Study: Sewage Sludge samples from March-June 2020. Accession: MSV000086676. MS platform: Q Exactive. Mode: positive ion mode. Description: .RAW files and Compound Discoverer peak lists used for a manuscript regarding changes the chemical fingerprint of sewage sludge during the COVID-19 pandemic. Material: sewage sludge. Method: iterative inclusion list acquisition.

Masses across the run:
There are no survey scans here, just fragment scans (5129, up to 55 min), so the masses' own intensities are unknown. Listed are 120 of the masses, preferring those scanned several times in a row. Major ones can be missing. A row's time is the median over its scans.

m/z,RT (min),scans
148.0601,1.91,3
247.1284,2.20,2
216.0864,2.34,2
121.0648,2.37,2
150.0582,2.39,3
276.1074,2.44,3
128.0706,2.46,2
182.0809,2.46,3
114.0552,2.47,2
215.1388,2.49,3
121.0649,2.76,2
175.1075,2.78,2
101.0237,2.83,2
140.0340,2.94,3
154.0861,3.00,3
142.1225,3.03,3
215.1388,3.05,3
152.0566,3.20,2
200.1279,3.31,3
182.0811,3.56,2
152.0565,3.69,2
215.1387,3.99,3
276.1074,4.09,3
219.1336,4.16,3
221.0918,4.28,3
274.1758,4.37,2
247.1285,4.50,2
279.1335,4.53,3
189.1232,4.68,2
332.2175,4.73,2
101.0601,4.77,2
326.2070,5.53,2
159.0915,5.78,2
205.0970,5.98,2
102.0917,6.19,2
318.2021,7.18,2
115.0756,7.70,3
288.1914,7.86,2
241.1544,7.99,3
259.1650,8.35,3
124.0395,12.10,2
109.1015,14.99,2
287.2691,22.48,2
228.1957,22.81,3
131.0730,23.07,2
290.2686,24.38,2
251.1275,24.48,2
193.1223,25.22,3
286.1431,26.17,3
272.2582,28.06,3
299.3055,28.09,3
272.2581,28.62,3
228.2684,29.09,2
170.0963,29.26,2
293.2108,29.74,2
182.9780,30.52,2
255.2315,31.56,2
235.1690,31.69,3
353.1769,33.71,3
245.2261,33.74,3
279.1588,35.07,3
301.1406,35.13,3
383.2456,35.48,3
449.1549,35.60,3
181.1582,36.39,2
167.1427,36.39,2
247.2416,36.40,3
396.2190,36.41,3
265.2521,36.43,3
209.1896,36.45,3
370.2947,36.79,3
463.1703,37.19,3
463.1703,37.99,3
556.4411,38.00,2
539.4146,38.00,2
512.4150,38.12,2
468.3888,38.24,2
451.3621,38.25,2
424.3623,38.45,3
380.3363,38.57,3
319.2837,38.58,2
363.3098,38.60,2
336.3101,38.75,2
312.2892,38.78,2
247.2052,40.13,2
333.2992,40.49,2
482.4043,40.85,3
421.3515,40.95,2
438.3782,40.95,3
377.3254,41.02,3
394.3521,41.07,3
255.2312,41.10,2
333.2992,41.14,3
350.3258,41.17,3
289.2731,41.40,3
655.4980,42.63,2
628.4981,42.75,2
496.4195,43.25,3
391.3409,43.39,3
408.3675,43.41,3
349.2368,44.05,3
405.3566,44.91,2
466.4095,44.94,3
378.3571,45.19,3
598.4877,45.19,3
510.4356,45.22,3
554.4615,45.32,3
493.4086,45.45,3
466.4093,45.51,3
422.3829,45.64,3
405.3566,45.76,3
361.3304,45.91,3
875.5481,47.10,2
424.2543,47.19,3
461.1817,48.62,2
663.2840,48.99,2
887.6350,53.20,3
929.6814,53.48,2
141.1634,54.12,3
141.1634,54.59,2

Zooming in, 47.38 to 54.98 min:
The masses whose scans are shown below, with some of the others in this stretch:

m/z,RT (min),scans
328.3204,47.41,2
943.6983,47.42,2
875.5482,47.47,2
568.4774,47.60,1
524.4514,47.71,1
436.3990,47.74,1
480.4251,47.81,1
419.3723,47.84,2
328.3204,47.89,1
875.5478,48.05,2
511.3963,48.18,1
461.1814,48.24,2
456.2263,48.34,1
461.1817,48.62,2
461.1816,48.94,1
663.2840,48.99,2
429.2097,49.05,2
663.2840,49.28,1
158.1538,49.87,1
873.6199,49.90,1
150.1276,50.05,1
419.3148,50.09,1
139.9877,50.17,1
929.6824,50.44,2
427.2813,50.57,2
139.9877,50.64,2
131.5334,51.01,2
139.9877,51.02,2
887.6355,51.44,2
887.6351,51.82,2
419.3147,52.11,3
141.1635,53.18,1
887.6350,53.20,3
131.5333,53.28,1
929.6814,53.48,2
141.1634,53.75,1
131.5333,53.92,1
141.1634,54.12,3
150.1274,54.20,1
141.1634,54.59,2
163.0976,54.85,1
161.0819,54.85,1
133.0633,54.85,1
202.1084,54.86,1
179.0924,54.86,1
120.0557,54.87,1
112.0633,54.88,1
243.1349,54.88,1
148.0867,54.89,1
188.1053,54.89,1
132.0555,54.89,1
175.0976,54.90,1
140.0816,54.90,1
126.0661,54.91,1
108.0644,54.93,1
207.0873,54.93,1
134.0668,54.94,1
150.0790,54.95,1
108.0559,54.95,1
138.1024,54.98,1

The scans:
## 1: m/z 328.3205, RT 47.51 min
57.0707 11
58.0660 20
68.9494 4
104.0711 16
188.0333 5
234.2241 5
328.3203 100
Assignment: The ion is C20H42NO2+. Confidence 1.00. Class: Carboxylic acids and derivatives.
Fragment ions:
- 57.0707 = C4H9+
- 58.0660 = C3H8N+
- 104.0711 = C4H10NO2+
- 328.3203 = C20H42NO2+ precursor

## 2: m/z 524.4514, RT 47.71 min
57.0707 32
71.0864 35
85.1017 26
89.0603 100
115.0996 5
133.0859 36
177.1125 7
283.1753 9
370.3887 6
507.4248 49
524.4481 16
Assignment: Ion C28H62NO7+, likely [M+NH4]+ of C28H58O7; structure open. Confidence 0.98. Class: Organooxygen compounds.
Fragment ions:
- 57.0707 = C4H9+
- 71.0864 = C5H11+
- 85.1017 = C6H13+
- 283.1753 = C12H27O7+
- 524.4481 = C28H62NO7+ precursor

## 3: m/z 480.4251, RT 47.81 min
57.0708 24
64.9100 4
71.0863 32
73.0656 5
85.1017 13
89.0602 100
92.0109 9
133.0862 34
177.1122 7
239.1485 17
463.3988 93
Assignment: Ion C26H58NO6+, likely [M+NH4]+ of C26H54O6; structure open. Confidence 0.96. Class: Organooxygen compounds.
Fragment ions:
- 57.0708 = C4H9+
- 71.0863 = C5H11+
- 73.0656 = C4H9O+
- 85.1017 = C6H13+
Possible structures for C26H54O6 [M+NH4]+ (probability):
- 0.48 2-[2-[2-[2-(2-hexadecoxyethoxy)ethoxy]ethoxy]ethoxy]ethanol, CCCCCCCCCCCCCCCCOCCOCCOCCOCCOCCO
- 0.52 not listed

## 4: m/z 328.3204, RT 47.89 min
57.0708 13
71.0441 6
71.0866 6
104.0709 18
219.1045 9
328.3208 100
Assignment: The ion is C20H42NO2+. Confidence 1.00.
Fragment ions:
- 57.0708 = C4H9+
- 71.0866 = C5H11+
- 104.0709 = C4H10NO2+
- 328.3208 = C20H42NO2+ precursor
Possible structures (probability):
- 0.18 carboxymethyl-hexadecyl-dimethylazanium, CCCCCCCCCCCCCCCC[N+](C)(C)CC(=O)[O-] as [M+H]+
- 0.06 oleyl acetate, CCCCCCCCC=CCCCCCCCCOC(C)=O as [M+NH4]+
- 0.76 not listed

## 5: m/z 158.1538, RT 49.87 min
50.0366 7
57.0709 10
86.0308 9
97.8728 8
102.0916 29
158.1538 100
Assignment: Ion C9H20NO+, likely [M+H]+ of C9H19NO; structure open. Confidence 0.90.
Fragment ions:
- 57.0709 = C4H9+
- 102.0916 = C5H12NO+
- 158.1538 = C9H20NO+ precursor
Possible structures for C9H19NO [M+H]+ (probability):
- 0.35 N,N-dibutylformamide, CCCCN(C=O)CCCC
- 0.06 N-tert-butyl-2,2-dimethylpropanamide, CC(C)(C)NC(=O)C(C)(C)C
- 0.59 not listed

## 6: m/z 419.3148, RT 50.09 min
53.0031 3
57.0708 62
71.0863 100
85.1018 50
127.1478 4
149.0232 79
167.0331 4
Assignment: [M+H]+ of Diisononyl phthalate (C26H42O4); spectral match. CC(C)CCCCCCOC(=O)c1ccccc1C(=O)OCCCCCCC(C)C The isomer Maxacalcitol (C=C1C(=CC=C2CCCC3(C)C2CCC3C(C)OCCC(C)(C)O)CC(O)CC1O) fits about as well. (Benzene and substituted derivatives).
Fragment ions:
- 57.0708 = C4H9+
- 71.0863 = C5H11+
- 85.1018 = C6H13+
- 149.0232 = C8H5O3+

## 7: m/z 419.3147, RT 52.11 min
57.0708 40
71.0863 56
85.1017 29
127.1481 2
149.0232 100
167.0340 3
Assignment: Diisononyl phthalate, C26H42O4, [M+H]+, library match (level 2). SMILES CC(C)CCCCCCOC(=O)c1ccccc1C(=O)OCCCCCCC(C)C Isomers are not excluded. Compound class: Benzenoids > Benzene and substituted derivatives.
Fragment ions:
- 57.0708 = C4H9+
- 71.0863 = C5H11+
- 85.1017 = C6H13+
- 149.0232 = C8H5O3+

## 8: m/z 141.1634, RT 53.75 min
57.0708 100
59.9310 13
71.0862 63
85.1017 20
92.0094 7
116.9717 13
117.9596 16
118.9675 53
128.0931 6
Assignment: The ion is C10H21+. Confidence 0.99.
Fragment ions:
- 57.0708 = C4H9+
- 71.0862 = C5H11+
- 85.1017 = C6H13+

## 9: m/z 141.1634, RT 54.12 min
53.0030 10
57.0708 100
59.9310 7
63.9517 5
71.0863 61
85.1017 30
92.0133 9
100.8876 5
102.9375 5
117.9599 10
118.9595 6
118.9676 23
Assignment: The ion is C10H21+. Confidence 0.99.
Fragment ions:
- 57.0708 = C4H9+
- 71.0863 = C5H11+
- 85.1017 = C6H13+

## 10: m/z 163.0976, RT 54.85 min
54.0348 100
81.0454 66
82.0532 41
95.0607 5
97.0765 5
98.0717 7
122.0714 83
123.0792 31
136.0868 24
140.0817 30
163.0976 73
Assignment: The ion is C8H11N4+. Confidence 1.00.
Fragment ions:
- 54.0348 = C3H4N+
- 81.0454 = C4H5N2+
- 95.0607 = C5H7N2+
- 97.0765 = C5H9N2+
- 98.0717 = C4H8N3+
- 122.0714 = C6H8N3+
- 123.0792 = C6H9N3+•
- 136.0868 = C7H10N3+
- 163.0976 = C8H11N4+ precursor

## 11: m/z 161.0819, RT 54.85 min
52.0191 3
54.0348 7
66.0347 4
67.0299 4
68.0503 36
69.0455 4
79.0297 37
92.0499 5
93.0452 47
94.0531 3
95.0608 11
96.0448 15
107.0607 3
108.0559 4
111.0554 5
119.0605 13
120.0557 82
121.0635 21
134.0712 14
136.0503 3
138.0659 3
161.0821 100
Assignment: The ion is C8H9N4+. Confidence 1.00.
Fragment ions:
- 54.0348 = C3H4N+
- 66.0347 = C4H4N+
- 67.0299 = C3H3N2+
- 68.0503 = C4H6N+
- 69.0455 = C3H5N2+
- 79.0297 = C4H3N2+
- 92.0499 = C6H6N+
- 93.0452 = C5H5N2+
- 95.0608 = C5H7N2+
- 108.0559 = C5H6N3+
- 119.0605 = C7H7N2+
- 120.0557 = C6H6N3+
- 121.0635 = C6H7N3+•
- 134.0712 = C7H8N3+
- 161.0821 = C8H9N4+ precursor

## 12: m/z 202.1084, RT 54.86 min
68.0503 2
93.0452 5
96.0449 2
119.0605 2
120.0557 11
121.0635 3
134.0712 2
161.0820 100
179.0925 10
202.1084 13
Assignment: The ion is C10H12N5+. Confidence 0.99.
Fragment ions:
- 93.0452 = C5H5N2+
- 120.0557 = C6H6N3+
- 161.0820 = C8H9N4+
- 202.1084 = C10H12N5+ precursor

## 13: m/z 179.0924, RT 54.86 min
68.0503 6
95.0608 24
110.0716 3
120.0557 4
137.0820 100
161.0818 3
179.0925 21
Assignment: The ion is C8H11N4O+. Confidence 1.00.
Fragment ions:
- 68.0503 = C4H6N+
- 95.0608 = C5H7N2+
- 137.0820 = C6H9N4+
- 179.0925 = C8H11N4O+ precursor

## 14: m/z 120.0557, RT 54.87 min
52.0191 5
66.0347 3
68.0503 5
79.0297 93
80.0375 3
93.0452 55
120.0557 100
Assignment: The ion is C6H6N3+. Confidence 1.00.
Fragment ions:
- 52.0191 = C3H2N+
- 79.0297 = C4H3N2+
- 93.0452 = C5H5N2+
- 120.0557 = C6H6N3+ precursor

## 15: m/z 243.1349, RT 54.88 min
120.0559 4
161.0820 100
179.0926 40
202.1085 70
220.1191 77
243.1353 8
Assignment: The ion is C12H15N6+. Another ion of the same compound would help confirm this. Confidence 0.98.
Fragment ions:
- 120.0559 = C6H6N3+
- 161.0820 = C8H9N4+
- 202.1085 = C10H12N5+
- 243.1353 = C12H15N6+ precursor

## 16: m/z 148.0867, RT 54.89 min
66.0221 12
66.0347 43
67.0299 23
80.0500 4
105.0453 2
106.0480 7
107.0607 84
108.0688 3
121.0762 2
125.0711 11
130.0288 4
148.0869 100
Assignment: The ion is C8H10N3+. Confidence 1.00.
Fragment ions:
- 66.0221 = C3H2N2+•
- 66.0347 = C4H4N+
- 67.0299 = C3H3N2+
- 80.0500 = C5H6N+
- 107.0607 = C6H7N2+
- 148.0869 = C8H10N3+ precursor

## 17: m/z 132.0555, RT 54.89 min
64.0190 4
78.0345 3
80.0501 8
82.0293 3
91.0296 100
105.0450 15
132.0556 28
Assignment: The ion is C7H6N3+. Confidence 1.00.
Fragment ions:
- 91.0296 = C5H3N2+
- 105.0450 = C6H5N2+
- 132.0556 = C7H6N3+ precursor

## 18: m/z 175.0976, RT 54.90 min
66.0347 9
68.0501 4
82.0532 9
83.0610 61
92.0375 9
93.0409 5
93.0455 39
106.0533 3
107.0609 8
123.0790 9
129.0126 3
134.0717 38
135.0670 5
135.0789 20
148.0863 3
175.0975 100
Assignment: The ion is C9H11N4+. Confidence 0.99.
Fragment ions:
- 66.0347 = C4H4N+
- 68.0501 = C4H6N+
- 83.0610 = C4H7N2+
- 92.0375 = C5H4N2+•
- 93.0455 = C5H5N2+
- 107.0609 = C6H7N2+
- 123.0790 = C6H9N3+•
- 134.0717 = C7H8N3+
- 135.0670 = C6H7N4+
- 135.0789 = C7H9N3+•
- 175.0975 = C9H11N4+ precursor

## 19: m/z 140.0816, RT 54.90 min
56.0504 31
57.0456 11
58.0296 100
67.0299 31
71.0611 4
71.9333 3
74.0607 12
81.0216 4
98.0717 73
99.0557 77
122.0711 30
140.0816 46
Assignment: The ion is C6H10N3O+. Confidence 1.00.
Fragment ions:
- 56.0504 = C3H6N+
- 57.0456 = C2H5N2+
- 58.0296 = C2H4NO+
- 67.0299 = C3H3N2+
- 74.0607 = C3H8NO+
- 98.0717 = C4H8N3+
- 99.0557 = C4H7N2O+
- 122.0711 = C6H8N3+
- 140.0816 = C6H10N3O+ precursor

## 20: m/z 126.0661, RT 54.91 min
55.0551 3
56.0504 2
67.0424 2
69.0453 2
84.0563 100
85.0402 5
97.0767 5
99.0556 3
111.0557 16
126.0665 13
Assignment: Ion C5H8N3O+, likely [M+H]+ of C5H7N3O; structure open. Confidence 0.91.
Fragment ions:
- 84.0563 = C3H6N3+
- 85.0402 = C3H5N2O+
- 126.0665 = C5H8N3O+ precursor

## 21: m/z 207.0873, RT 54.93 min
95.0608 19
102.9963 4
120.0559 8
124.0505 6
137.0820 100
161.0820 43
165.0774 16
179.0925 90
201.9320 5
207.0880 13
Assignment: The ion is C9H11N4O2+. Confidence 0.99.
Fragment ions:
- 95.0608 = C5H7N2+
- 120.0559 = C6H6N3+
- 124.0505 = C5H6N3O+
- 137.0820 = C6H9N4+
- 161.0820 = C8H9N4+
- 165.0774 = C7H9N4O+
- 179.0925 = C8H11N4O+
- 207.0880 = C9H11N4O2+ precursor

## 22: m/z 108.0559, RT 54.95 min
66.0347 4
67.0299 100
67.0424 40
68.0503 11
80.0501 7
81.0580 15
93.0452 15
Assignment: The ion is C5H6N3+. Confidence 0.97.
Fragment ions:
- 66.0347 = C4H4N+
- 67.0299 = C3H3N2+
- 68.0503 = C4H6N+

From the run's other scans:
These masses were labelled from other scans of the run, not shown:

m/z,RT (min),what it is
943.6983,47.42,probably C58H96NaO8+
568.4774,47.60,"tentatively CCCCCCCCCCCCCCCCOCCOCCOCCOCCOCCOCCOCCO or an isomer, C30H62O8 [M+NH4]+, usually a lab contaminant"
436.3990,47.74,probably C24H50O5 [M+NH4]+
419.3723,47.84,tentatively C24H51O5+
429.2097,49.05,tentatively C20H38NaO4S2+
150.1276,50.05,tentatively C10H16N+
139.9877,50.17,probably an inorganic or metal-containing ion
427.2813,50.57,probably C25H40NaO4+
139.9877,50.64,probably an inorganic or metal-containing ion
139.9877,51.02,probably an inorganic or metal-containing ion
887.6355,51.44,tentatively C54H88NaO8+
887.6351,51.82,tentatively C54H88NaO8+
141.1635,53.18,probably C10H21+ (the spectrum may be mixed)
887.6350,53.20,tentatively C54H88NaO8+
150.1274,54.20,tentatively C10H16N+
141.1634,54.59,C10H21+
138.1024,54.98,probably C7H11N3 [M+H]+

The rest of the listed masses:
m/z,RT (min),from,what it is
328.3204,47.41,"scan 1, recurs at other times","C20H42NO2+ (perhaps background, or a peak's tail)"
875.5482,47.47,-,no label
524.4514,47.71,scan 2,probably C28H58O7 [M+NH4]+
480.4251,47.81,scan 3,probably C26H54O6 [M+NH4]+
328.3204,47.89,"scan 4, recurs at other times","C20H42NO2+ (perhaps background, or a peak's tail)"
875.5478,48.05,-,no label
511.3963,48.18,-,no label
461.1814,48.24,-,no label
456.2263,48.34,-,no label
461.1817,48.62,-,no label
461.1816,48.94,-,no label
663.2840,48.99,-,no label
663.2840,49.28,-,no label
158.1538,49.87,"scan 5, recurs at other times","probably C9H19NO [M+H]+ (perhaps background, or a peak's tail)"
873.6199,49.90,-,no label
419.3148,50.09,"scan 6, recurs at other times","putatively Diisononyl phthalate or an isomer, C26H42O4 [M+H]+, usually a lab contaminant (perhaps background, or a peak's tail)"
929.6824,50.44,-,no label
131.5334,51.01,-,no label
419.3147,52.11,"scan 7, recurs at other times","putatively Diisononyl phthalate or an isomer, C26H42O4 [M+H]+, usually a lab contaminant (perhaps background, or a peak's tail)"
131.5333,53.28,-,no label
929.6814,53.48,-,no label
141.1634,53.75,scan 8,C10H21+
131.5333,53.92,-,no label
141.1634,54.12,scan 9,C10H21+
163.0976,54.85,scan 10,C8H11N4+
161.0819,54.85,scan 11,C8H9N4+
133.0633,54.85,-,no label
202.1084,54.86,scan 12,C10H12N5+
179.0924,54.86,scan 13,C8H11N4O+
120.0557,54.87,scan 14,C6H6N3+
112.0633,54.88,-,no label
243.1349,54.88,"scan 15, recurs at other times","probably C12H15N6+ (perhaps background, or a peak's tail)"
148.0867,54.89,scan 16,C8H10N3+
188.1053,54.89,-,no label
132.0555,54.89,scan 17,C7H6N3+
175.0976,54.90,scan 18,C9H11N4+
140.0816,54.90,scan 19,C6H10N3O+
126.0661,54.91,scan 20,probably C5H7N3O [M+H]+
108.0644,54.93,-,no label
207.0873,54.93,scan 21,C9H11N4O2+
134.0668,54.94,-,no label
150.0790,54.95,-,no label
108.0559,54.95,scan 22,C5H6N3+